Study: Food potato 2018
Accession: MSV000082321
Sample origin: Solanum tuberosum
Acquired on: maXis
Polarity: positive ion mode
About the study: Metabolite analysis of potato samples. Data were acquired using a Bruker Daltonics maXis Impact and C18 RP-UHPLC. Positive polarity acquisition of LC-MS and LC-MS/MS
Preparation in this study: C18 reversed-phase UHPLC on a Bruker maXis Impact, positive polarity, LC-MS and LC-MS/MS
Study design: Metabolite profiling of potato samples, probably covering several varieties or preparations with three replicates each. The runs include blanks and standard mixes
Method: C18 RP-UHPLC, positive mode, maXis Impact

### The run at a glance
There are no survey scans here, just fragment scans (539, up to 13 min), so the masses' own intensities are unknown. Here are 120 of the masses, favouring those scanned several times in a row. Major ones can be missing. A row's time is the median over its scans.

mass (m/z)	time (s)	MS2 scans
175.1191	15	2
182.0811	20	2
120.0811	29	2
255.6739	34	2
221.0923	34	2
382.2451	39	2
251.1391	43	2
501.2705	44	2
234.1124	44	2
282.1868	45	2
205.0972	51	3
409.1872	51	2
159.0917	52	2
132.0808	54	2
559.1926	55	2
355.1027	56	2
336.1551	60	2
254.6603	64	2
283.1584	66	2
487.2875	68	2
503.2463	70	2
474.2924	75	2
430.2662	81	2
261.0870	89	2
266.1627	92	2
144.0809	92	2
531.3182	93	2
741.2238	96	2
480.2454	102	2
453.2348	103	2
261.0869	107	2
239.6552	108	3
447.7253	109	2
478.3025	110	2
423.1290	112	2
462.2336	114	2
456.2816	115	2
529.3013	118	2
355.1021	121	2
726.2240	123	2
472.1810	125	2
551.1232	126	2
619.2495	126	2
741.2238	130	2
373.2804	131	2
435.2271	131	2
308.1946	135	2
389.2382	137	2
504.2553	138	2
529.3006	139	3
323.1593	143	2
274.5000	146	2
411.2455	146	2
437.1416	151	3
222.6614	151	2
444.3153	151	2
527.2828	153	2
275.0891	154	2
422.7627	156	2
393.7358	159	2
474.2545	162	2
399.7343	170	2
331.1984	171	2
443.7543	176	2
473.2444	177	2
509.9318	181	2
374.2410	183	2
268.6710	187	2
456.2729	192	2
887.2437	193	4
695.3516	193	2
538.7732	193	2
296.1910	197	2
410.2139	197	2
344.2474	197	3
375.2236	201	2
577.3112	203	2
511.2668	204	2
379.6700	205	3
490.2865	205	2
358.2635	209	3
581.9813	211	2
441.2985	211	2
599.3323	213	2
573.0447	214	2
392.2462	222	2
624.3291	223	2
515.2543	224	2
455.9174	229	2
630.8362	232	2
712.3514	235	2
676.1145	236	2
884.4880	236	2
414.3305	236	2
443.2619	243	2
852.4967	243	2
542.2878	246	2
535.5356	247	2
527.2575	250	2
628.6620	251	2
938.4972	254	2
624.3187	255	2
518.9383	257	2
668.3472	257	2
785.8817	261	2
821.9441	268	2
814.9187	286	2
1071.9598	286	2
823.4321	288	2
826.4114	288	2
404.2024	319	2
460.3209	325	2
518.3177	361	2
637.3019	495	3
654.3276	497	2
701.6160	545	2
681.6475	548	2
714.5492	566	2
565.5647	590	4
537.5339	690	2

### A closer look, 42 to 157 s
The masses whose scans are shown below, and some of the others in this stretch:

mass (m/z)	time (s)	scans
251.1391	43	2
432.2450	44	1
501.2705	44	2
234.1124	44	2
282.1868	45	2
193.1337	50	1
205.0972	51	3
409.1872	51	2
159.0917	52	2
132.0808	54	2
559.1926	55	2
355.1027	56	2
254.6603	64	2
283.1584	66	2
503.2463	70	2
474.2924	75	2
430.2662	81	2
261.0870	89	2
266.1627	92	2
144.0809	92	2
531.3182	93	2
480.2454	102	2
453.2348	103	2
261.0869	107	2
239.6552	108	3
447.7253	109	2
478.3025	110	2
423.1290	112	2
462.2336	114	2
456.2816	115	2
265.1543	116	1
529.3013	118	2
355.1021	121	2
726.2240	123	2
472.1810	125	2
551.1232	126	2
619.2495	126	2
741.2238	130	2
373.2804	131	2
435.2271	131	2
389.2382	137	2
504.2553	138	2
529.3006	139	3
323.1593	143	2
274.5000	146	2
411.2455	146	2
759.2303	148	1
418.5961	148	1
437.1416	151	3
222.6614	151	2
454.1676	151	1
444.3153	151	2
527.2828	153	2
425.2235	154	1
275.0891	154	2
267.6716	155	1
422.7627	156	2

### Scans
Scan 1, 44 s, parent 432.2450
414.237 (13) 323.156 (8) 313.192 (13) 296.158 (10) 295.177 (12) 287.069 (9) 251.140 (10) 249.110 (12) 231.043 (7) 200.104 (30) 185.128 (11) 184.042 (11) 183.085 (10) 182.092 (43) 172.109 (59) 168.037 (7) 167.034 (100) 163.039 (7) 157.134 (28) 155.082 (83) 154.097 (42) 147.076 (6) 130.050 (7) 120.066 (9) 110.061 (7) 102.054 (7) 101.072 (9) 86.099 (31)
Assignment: Ion C18H34N5O7+, likely [M+H]+ of C18H33N5O7; structure open. Confidence 0.90.
Assigned peaks: 110.061: C6H8NO+; 130.050: C5H8NO3+; 147.076: C5H11N2O3+; 154.097: C7H12N3O+; 155.082: C7H11N2O2+; 157.134: C8H17N2O+; 163.039: C9H7O3+; 167.034: C8H7O4+; 172.109: C7H14N3O2+; 182.092: C8H12N3O2+; 185.128: C9H17N2O2+; 200.104: C8H14N3O3+; 251.140: C13H19N2O3+; 323.156: C11H23N4O7+
Ranked candidates for C18H33N5O7 [M+H]+: CC(C)CC(NC(=O)C(C)NC(=O)C(N)CCC(N)=O)C(=O)NC(C(=O)O)C(C)O (in silico) 0.12; CCC(C)C(NC(=O)C(C)NC(=O)C(N)CCC(N)=O)C(=O)NC(C(=O)O)C(C)O (in silico) 0.04; not listed 0.84

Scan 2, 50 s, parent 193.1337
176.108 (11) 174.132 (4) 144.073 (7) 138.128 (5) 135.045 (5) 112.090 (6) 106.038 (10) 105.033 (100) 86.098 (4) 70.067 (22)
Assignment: Ion C11H17N2O+, likely [M+H]+ of C11H16N2O; structure open. This scan alone may not settle the call. Confidence 0.91.
Assigned peaks: 105.033: C7H5O+; 138.128: C9H16N+; 176.108: C11H14NO+
Ranked candidates for C11H16N2O [M+H]+: Aminobutyl benzamide, NCCCCNC(=O)c1ccccc1 0.30; not listed 0.70

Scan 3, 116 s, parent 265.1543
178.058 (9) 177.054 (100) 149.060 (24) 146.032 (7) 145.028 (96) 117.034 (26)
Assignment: Feruloylputrescine, C14H20N2O3, [M+H]+, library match (level 2). SMILES COc1cc(C=CC(=O)NCCCCN)ccc1O Stereochemistry is not determined.
Assigned peaks: 117.034: C8H5O+; 145.028: C9H5O2+; 149.060: C9H9O2+; 177.054: C10H9O3+ feruloyl acylium

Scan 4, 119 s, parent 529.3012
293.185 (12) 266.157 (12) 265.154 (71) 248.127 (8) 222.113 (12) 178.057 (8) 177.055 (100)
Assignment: Comes out with scan 3, and together they fit one molecule, C14H20N2O3, as [M+H]+ there and [2M+H]+ here. The ion is then C28H41N4O6+.
Assigned peaks: 177.055: C10H9O3+; 222.113: C12H16NO3+; 265.154: C14H21N2O3+; 293.185: C16H25N2O3+

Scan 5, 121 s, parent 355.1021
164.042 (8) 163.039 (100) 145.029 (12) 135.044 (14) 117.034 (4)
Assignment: Putatively Chlorogenic Acid (C16H18O9, [M+H]+): O=C(C=Cc1ccc(O)c(O)c1)OC1CC(O)(C(=O)O)CC(O)C1O Could also be Cryptochlorogenic acid (O=C(C=Cc1ccc(O)c(O)c1)OC1C(O)CC(O)(C(=O)O)CC1O).
Assigned peaks: 117.034: C8H5O+; 135.044: C8H7O2+; 145.029: C9H5O2+; 163.039: C9H7O3+

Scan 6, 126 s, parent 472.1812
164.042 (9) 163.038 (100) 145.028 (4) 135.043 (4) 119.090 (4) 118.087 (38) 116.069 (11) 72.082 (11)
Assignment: The ion is C21H30NO11+. Confidence 0.94.
Assigned peaks: 118.087: C5H12NO2+; 135.043: C8H7O2+; 145.028: C9H5O2+; 163.038: C9H7O3+

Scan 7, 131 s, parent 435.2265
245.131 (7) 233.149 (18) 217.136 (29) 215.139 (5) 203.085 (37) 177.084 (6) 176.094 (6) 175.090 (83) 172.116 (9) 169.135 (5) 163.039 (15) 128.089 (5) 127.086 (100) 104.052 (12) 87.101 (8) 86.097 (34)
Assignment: Ion C18H35N4O6S+, likely [M+H]+ of C18H34N4O6S; structure open. Confidence 0.96.
Assigned peaks: 86.097: C5H12N+; 104.052: C4H10NS+; 127.086: C6H11N2O+; 163.039: C9H7O3+; 172.116: C9H18NS+; 175.090: C7H15N2OS+; 215.139: C10H19N2O3+; 217.136: C10H21N2OS+; 233.149: C10H21N2O4+; 245.131: C11H21N2O2S+
Ranked candidates for C18H34N4O6S [M+H]+: CSCCC(NC(=O)C(C)N)C(=O)NC(CC(C)C)C(=O)NC(C(=O)O)C(C)O (in silico) 0.09; CCC(C)C(NC(=O)C(CCSC)NC(=O)C(C)N)C(=O)NC(C(=O)O)C(C)O (in silico) 0.04; not listed 0.87

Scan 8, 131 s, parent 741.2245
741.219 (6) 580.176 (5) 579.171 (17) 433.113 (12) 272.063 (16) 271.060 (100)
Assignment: The ion is C33H41O19+. Confidence 1.00.
Assigned peaks: 271.060: C15H11O5+; 433.113: C21H21O10+; 579.171: C27H31O14+; 741.219: C33H41O19+ (precursor)
Ranked candidates: Pelargonidin 3-robinobioside-5-glucoside, CC1OC(OCC2OC(Oc3cc4c(OC5OC(CO)C(O)C(O)C5O)cc(O)cc4[o+]c3-c3ccc(O)cc3)C(O)C(O)C2O)C(O)C(O)C1O as [M]+ 0.15; CC1OC(OC2C(Oc3cc(O)c4c(=O)cc(-c5ccc(OC6OC(CO)C(O)C(O)C6O)cc5)oc4c3)OC(CO)C(O)C2O)C(O)C(O)C1O as [M+H]+ 0.06; CC1OC(OCC2OC(Oc3cc4c(O)cc(OC5OC(CO)C(O)C(O)C5O)cc4[o+]c3-c3ccc(O)cc3)C(O)C(O)C2O)C(O)C(O)C1O as [M]+ 0.03; not listed 0.76

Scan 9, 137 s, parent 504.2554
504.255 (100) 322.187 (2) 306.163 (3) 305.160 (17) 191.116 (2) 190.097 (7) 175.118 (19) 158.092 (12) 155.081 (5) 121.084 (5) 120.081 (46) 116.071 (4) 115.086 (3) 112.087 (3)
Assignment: Ion C23H34N7O6+, likely [M+H]+ of C23H33N7O6; structure open. Confidence 0.94.
Assigned peaks: 112.087: C5H10N3+; 115.086: C5H11N2O+; 116.071: C5H10NO2+; 155.081: C7H11N2O2+; 158.092: C6H12N3O2+; 175.118: C6H15N4O2+; 190.097: C10H12N3O+; 305.160: C15H21N4O3+; 322.187: C15H24N5O3+; 504.255: C23H34N7O6+ (precursor)
Ranked candidates for C23H33N7O6 [M+H]+: CC(NC(=O)C1CCC(=O)N1)C(=O)NC(Cc1ccccc1)C(=O)NC(CCCNC(=N)N)C(=O)O (in silico) 0.22; not listed 0.78

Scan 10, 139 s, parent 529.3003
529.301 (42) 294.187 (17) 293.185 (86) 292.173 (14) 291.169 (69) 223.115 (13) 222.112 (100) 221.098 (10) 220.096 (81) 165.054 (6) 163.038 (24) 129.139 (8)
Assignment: Ion C28H41N4O6+, likely [M+H]+ of C28H40N4O6; structure open. Confidence 1.00.
Assigned peaks: 129.139: C7H17N2+; 163.038: C9H7O3+; 165.054: C9H9O3+; 220.096: C12H14NO3+; 222.112: C12H16NO3+; 291.169: C16H23N2O3+; 293.185: C16H25N2O3+; 529.301: C28H41N4O6+ (precursor)

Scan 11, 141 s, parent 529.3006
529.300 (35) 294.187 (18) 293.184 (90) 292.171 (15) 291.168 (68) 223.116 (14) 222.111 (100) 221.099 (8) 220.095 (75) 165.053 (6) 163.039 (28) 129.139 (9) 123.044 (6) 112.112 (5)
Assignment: Ion C28H41N4O6+, likely [M+H]+ of C28H40N4O6; structure open. Confidence 0.96.
Assigned peaks: 112.112: C7H14N+; 123.044: C7H7O2+; 129.139: C7H17N2+; 163.039: C9H7O3+; 529.300: C28H41N4O6+ (precursor)

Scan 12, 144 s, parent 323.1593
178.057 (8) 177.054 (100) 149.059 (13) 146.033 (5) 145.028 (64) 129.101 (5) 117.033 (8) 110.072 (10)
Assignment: Ion C16H23N2O5+, likely [M+H]+ of C16H22N2O5; structure open. Confidence 0.98. Class: Cinnamic acids and derivatives.
Assigned peaks: 117.033: C8H5O+; 145.028: C9H5O2+; 149.059: C9H9O2+; 177.054: C10H9O3+
Ranked candidates for C16H22N2O5 [M+H]+: Feruloyl lysine, COc1cc(C=CC(=O)NCCCCC(N)C(=O)O)ccc1O (in silico) 0.12; COc1cc(C=CC(=O)NC(CCCCN)C(=O)O)ccc1O (in silico) 0.03; not listed 0.85

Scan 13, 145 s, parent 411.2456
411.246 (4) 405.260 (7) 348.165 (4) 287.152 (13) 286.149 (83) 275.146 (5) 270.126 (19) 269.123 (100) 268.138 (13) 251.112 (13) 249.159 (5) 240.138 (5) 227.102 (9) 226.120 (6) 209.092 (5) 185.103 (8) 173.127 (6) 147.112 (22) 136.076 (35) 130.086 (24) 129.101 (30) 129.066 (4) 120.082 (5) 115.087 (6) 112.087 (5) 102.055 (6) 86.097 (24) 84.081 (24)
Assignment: Small ions: 115.087 C5H11N2O+, 112.087 C5H10N3+, 102.055 C4H8NO2+, 86.097 C5H12N+, 84.081 C5H10N+. Possible markers: 86.097 (leucine or isoleucine immonium), 84.081 (lysine or pipecolate immonium). No formula scored well. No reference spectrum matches.

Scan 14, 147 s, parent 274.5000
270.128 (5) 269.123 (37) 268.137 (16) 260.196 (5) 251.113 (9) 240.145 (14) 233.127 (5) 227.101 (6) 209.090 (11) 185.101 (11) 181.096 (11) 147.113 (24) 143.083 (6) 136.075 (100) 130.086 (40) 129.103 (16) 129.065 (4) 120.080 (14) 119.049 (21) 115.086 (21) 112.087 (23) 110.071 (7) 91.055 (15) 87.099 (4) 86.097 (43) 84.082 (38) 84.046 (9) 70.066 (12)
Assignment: No formula scored well. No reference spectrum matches.

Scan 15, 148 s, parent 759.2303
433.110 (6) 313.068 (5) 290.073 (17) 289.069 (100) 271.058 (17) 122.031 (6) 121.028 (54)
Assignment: Ion formula probably C33H43O20+. Another ion of the same compound would help confirm this.

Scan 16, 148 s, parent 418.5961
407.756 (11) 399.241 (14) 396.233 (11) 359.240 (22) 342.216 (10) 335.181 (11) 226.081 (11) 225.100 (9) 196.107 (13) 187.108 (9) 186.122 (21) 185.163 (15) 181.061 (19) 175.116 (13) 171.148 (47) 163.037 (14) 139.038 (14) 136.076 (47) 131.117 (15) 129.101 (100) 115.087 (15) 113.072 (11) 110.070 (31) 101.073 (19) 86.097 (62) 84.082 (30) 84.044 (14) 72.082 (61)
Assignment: Small ions: 115.087 C5H11N2O+, 86.097 C5H12N+, 84.044 C4H6NO+. Possible markers: 86.097 (leucine or isoleucine immonium). No formula scored well. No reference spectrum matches.

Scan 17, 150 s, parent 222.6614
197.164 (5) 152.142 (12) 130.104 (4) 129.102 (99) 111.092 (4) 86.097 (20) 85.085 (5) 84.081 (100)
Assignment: No formula scored well. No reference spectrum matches.

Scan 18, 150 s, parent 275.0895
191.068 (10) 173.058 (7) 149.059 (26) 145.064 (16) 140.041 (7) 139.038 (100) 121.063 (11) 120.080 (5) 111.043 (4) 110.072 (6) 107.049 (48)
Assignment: Putatively Afzelechin (C15H14O5, [M+H]+): Oc1ccc(C2Oc3cc(O)cc(O)c3CC2O)cc1 Stereochemistry is not determined.
Assigned peaks: 107.049: C7H7O+ hydroxybenzyl; 145.064: C10H9O+

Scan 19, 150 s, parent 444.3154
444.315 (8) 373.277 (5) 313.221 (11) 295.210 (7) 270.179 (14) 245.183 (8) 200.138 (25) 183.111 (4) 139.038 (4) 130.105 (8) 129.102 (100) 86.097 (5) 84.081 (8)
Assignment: Ion C21H42N5O5+, likely [M+H]+ of C21H41N5O5; structure open. Confidence 0.98.
Assigned peaks: 84.081: C5H10N+; 86.097: C5H12N+; 444.315: C21H42N5O5+ (precursor)

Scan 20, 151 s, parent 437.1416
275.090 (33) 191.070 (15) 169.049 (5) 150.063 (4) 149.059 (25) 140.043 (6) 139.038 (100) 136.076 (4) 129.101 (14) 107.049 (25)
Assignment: C21H24O10, [M+H]+, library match (level 2). SMILES c1c(OC2OC(CO)C(O)C(O)C2O)cc2c(c1O)CC(O)C(c1ccc(O)cc1)O2 Stereochemistry is not determined.
Assigned peaks: 107.049: C7H7O+; 149.059: C9H9O2+; 191.070: C11H11O3+; 275.090: C15H15O5+

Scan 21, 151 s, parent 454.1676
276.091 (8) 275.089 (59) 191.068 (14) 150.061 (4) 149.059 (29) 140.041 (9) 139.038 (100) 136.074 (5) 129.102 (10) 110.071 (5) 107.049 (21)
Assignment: Comes out with scan 20, and the two masses fit one molecule, C21H24O10, as [M+H]+ there and [M+NH4]+ here. [M+NH4]+ of C21H24O10; a weak lead is OCC1OC(Oc2cc(O)c3c(c2)OC(c2ccc(O)cc2)C(O)C3)C(O)C(O)C1O or something close to it. This scan alone may not settle the call. Confidence 0.51.
Assigned peaks: 107.049: C7H7O+; 139.038: C7H7O3+; 149.059: C9H9O2+

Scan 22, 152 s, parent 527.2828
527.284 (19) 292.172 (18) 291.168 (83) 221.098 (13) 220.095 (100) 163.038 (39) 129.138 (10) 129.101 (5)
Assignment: [M+H]+ of C28H38N4O6; best candidate, uncertain: O=C(C=Cc1ccc(O)c(O)c1)NCCCNCCCCNCCCNC(=O)C=Cc1ccc(O)c(O)c1. Confidence 0.64. Class: Cinnamic acids and derivatives.
Assigned peaks: 163.038: C7H5N3O2+•; 527.284: C28H39N4O6+ (precursor)
Ranked candidates for C28H38N4O6 [M+H]+: O=C(C=Cc1ccc(O)c(O)c1)NCCCNCCCCNCCCNC(=O)C=Cc1ccc(O)c(O)c1 0.64; NCCCNCCCCN(CCCNC(=O)C=Cc1ccc(O)c(O)c1)C(=O)C=Cc1ccc(O)c(O)c1 0.04; NCCCN(CCCCN(CCCN)C(=O)C=Cc1ccc(O)c(O)c1)C(=O)C=Cc1ccc(O)c(O)c1 0.04; not listed 0.28

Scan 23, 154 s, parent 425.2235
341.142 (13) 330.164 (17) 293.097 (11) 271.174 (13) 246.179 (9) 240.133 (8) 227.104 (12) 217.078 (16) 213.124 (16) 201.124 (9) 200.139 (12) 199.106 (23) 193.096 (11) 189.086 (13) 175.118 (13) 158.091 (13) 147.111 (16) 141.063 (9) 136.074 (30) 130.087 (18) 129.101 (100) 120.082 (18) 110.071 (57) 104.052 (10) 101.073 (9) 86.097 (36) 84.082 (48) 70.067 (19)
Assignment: Small ions: 110.071 C5H8N3+, 86.097 C5H12N+, 84.082 C5H10N+. Possible markers: 110.071 (histidine immonium), 86.097 (leucine or isoleucine immonium), 84.082 (lysine or pipecolate immonium). No formula scored well. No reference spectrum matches.

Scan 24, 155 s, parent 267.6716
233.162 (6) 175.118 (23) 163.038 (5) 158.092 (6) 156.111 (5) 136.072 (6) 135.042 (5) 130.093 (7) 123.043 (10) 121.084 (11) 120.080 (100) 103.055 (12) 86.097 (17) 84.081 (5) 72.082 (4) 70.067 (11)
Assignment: No formula scored well. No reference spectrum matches.

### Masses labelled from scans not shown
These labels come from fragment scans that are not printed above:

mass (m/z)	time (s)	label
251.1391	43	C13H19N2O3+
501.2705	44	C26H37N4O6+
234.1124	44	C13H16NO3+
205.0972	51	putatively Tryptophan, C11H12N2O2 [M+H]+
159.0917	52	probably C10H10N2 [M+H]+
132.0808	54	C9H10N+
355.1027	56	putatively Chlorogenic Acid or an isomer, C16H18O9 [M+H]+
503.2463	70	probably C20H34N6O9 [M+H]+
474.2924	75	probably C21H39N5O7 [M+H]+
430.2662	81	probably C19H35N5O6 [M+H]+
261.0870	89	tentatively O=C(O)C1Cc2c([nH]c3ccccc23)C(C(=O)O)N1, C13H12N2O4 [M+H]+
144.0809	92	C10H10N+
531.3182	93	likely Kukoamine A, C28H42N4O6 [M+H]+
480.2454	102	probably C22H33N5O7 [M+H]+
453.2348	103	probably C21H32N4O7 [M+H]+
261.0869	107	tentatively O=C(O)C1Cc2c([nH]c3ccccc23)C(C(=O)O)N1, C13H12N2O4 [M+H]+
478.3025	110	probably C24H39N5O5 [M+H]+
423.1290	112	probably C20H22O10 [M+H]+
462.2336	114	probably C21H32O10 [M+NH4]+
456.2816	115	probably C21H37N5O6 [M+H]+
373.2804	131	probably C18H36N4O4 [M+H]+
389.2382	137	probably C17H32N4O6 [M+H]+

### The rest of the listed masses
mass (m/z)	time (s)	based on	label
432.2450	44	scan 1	probably C18H33N5O7 [M+H]+
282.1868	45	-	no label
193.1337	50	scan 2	probably C11H16N2O [M+H]+
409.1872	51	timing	probably [2M+H]+ of the molecule that gives 205.0972 (putatively Tryptophan)
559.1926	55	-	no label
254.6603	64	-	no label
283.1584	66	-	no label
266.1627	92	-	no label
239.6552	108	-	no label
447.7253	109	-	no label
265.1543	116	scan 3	putatively Feruloylputrescine, C14H20N2O3 [M+H]+
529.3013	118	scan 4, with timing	probably [2M+H]+ of the molecule that gives 265.1543 (putatively Feruloylputrescine)
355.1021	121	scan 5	putatively Chlorogenic Acid or an isomer, C16H18O9 [M+H]+
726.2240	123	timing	probably [2M+NH4]+ of the molecule that gives 355.1021 (putatively Chlorogenic Acid or an isomer)
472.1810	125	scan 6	C21H30NO11+
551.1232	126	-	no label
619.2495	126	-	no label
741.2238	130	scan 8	C33H41O19+
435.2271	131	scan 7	probably C18H34N4O6S [M+H]+
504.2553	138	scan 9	probably C23H33N7O6 [M+H]+
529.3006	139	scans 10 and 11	probably C28H40N4O6 [M+H]+
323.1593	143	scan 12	probably C16H22N2O5 [M+H]+
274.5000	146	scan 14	no label
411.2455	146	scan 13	no label
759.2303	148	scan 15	tentatively C33H43O20+
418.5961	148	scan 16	no label
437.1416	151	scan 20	putatively OCC1OC(Oc2cc(O)c3c(c2)OC(c2ccc(O)cc2)C(O)C3)C(O)C(O)C1O or an isomer, C21H24O10 [M+H]+
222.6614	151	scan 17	no label
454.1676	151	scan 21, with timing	probably [M+NH4]+ of the molecule that gives 437.1416 (C21H24O10)
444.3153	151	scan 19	probably C21H41N5O5 [M+H]+
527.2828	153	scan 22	tentatively O=C(C=Cc1ccc(O)c(O)c1)NCCCNCCCCNCCCNC(=O)C=Cc1ccc(O)c(O)c1, C28H38N4O6 [M+H]+
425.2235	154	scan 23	no label
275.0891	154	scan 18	putatively Afzelechin, C15H14O5 [M+H]+
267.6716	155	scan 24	no label
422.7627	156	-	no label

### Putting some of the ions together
- At 51 s, 2 masses probably come from one molecule, putatively Tryptophan (C11H12N2O2): 205.0972 [M+H]+ and 409.1872 [2M+H]+.
- At 116 s, 2 masses probably come from one molecule, putatively Feruloylputrescine (C14H20N2O3): 265.1543 [M+H]+ and 529.3013 [2M+H]+.
- At 121 s, 2 masses probably come from one molecule, putatively Chlorogenic Acid or an isomer (C16H18O9): 355.1021 [M+H]+ and 726.2240 [2M+NH4]+.
- At 151 s, 2 masses probably come from one molecule, putatively OCC1OC(Oc2cc(O)c3c(c2)OC(c2ccc(O)cc2)C(O)C3)C(O)C(O)C1O or an isomer (C21H24O10): 437.1416 [M+H]+ and 454.1676 [M+NH4]+.